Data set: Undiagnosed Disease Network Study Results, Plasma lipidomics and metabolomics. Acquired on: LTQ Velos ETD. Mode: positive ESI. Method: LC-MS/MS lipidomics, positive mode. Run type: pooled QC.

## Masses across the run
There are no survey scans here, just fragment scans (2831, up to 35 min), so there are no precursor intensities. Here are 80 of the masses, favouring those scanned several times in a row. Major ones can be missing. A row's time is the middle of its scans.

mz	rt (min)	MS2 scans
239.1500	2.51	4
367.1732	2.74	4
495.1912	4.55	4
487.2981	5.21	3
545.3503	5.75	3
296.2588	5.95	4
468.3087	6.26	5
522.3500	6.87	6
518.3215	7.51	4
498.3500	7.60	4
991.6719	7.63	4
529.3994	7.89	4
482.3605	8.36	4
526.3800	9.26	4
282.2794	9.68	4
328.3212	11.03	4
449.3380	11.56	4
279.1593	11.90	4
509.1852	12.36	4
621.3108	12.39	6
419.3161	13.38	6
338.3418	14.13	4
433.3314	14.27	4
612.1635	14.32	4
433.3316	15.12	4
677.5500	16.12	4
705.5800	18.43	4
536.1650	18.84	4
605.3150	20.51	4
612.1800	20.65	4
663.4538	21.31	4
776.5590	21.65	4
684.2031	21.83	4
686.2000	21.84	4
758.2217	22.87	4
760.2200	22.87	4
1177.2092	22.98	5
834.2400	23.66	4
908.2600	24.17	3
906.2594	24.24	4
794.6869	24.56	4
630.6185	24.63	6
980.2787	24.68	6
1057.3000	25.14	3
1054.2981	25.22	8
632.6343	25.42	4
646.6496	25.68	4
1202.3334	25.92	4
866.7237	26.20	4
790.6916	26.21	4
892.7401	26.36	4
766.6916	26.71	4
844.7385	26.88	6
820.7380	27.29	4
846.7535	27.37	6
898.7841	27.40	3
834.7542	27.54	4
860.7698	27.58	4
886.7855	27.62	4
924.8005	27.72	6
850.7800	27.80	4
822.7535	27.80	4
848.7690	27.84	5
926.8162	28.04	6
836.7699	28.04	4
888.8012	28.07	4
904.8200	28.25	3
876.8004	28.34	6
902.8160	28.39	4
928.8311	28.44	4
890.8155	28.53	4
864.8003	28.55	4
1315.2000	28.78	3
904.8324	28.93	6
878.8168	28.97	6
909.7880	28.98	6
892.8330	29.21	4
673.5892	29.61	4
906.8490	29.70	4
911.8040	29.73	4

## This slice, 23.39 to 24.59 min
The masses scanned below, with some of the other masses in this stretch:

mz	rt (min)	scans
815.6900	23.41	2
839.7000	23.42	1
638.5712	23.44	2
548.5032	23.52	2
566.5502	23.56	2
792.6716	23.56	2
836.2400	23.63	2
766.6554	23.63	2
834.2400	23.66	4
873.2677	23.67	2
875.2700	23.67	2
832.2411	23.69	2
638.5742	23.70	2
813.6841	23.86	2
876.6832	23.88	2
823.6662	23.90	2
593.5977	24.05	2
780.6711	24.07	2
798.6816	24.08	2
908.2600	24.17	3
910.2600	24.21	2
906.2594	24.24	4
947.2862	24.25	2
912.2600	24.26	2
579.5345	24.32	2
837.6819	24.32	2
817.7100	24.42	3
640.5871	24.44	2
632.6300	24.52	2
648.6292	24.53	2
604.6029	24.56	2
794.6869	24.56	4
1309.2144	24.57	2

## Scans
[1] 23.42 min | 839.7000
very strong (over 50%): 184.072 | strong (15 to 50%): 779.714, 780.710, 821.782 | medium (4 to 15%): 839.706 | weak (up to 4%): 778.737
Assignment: Lipid: SM 44:3;O2 (C49H95N2O6P, [M+H]+).

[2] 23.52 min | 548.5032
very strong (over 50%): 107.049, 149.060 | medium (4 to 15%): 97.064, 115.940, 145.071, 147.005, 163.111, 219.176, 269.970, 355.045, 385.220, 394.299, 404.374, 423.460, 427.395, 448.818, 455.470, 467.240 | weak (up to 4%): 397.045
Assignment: [M+NH4]+ of C35H62O3; probably Irganox 1076, CCCCCCCCCCCCCCCCCCOC(=O)CCc1cc(C(C)(C)C)c(O)c(C(C)(C)C)c1 or a near isomer. Likely class: Fatty Acyls. A better scan would help confirm this.
Assigned peaks:
  97.064 = C6H9O+
  107.049 = C7H7O+
  149.060 = C9H9O2+
  163.111 = C11H15O+

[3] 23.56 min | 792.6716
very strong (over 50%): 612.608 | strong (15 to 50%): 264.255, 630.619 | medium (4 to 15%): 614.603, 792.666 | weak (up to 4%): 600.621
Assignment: Probably HexCer 42:2;O2, C48H91NO8, as [M+H-H2O]+.
Assigned peaks:
  612.608 = C42H78NO+
  630.619 = C42H80NO2+
  792.666 = C48H90NO7+ (precursor)

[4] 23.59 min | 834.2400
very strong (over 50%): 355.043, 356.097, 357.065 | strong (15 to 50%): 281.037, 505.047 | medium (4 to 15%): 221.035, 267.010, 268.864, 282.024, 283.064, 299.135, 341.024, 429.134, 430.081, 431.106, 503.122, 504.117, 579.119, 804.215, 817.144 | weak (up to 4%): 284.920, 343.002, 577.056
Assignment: Likely siloxane background ion. A better scan would help confirm this.

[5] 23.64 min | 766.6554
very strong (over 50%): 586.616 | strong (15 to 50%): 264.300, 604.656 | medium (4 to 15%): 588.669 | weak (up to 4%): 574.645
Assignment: Composition C46H88NO7+; not identified further. A better scan would help confirm this.

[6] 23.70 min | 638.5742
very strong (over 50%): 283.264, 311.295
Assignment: Tentative composition C39H76NO5+.
Assigned peaks:
  283.264 = C18H35O2+
  311.295 = C20H39O2+

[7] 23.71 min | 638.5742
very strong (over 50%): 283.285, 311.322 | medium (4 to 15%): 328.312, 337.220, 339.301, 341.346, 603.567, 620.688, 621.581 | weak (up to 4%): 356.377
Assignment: Tentative composition C39H76NO5+. A better scan would help confirm this.

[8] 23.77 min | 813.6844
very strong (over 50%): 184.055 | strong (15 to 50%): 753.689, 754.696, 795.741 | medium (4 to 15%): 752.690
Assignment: Tentative composition C47H94N2O6P+. A better scan would help confirm this. Much of the strong signal is not assigned to this ion.

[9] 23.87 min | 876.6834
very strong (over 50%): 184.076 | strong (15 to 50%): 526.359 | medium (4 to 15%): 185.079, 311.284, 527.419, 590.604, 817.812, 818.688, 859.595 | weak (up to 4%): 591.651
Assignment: Probably PC O-44:6, C52H94NO7P, as [M+H]+.
Assigned peaks:
  184.076 = C12H10NO+

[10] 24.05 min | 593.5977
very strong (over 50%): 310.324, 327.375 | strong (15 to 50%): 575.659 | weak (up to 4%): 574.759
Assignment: Composition C38H77N2O2+; not identified further. A better scan would help confirm this.

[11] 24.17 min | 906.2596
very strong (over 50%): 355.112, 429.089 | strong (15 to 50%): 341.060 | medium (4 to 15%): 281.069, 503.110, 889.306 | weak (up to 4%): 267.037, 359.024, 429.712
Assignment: Likely siloxane background ion. A better scan would help confirm this.

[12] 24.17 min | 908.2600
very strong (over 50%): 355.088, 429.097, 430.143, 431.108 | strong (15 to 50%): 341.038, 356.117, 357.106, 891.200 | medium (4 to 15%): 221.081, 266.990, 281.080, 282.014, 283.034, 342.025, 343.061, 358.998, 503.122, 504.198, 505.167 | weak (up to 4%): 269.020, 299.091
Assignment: Likely siloxane background ion. A better scan would help confirm this.

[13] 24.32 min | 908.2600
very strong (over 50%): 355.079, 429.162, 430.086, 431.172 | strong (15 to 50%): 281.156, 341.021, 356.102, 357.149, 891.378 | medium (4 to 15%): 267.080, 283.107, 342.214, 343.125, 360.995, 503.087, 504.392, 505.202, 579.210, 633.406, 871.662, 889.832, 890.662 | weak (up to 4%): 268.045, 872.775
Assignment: Likely siloxane background ion. A better scan would help confirm this.

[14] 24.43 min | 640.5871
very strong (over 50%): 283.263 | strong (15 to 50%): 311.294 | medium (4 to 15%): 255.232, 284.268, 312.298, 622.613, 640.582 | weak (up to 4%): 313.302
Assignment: Tentative composition C39H78NO5+.
Assigned peaks:
  255.232 = C16H31O2+
  283.263 = C18H35O2+
  311.294 = C20H39O2+
  640.582 = C39H78NO5+ (precursor)

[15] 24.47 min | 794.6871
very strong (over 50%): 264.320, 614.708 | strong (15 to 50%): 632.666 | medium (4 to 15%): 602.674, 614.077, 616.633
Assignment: Composition C48H92NO7+; not identified further. A better scan would help confirm this. Much of the strong signal is not assigned to this ion.

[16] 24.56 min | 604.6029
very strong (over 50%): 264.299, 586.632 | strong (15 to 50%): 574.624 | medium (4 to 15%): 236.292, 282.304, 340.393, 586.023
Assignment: Composition C40H78NO2+; not identified further. A better scan would help confirm this. Much of the strong signal is not assigned to this ion.

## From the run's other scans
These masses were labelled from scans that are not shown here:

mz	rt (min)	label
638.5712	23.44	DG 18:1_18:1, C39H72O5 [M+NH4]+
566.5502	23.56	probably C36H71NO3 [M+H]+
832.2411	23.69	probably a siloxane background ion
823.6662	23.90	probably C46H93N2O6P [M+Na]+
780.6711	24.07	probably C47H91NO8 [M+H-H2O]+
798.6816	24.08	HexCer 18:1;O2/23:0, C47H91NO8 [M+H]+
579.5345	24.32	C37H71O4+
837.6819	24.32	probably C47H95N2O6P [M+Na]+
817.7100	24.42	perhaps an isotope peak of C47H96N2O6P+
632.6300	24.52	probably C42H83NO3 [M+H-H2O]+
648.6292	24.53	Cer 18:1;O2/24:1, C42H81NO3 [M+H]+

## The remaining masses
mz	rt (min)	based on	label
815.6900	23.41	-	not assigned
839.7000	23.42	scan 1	SM 44:3;O2, C49H95N2O6P [M+H]+
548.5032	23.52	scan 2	likely Irganox 1076 or an isomer, C35H62O3 [M+NH4]+, usually a lab contaminant
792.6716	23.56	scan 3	likely HexCer 42:2;O2, C48H91NO8 [M+H-H2O]+
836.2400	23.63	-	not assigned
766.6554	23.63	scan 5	probably C46H88NO7+
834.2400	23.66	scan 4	probably a siloxane background ion
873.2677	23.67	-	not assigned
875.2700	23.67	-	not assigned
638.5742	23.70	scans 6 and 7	tentatively C39H76NO5+
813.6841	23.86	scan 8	tentatively C47H94N2O6P+ (the spectrum may be mixed)
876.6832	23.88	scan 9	likely PC O-44:6, C52H94NO7P [M+H]+
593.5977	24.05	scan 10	probably C38H77N2O2+
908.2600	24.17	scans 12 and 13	probably a siloxane background ion
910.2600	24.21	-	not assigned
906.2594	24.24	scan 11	probably a siloxane background ion
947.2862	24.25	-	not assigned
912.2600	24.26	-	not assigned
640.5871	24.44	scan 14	tentatively C39H78NO5+
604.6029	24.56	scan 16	probably C40H78NO2+ (the spectrum may be mixed)
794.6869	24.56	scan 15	probably C48H92NO7+ (the spectrum may be mixed)
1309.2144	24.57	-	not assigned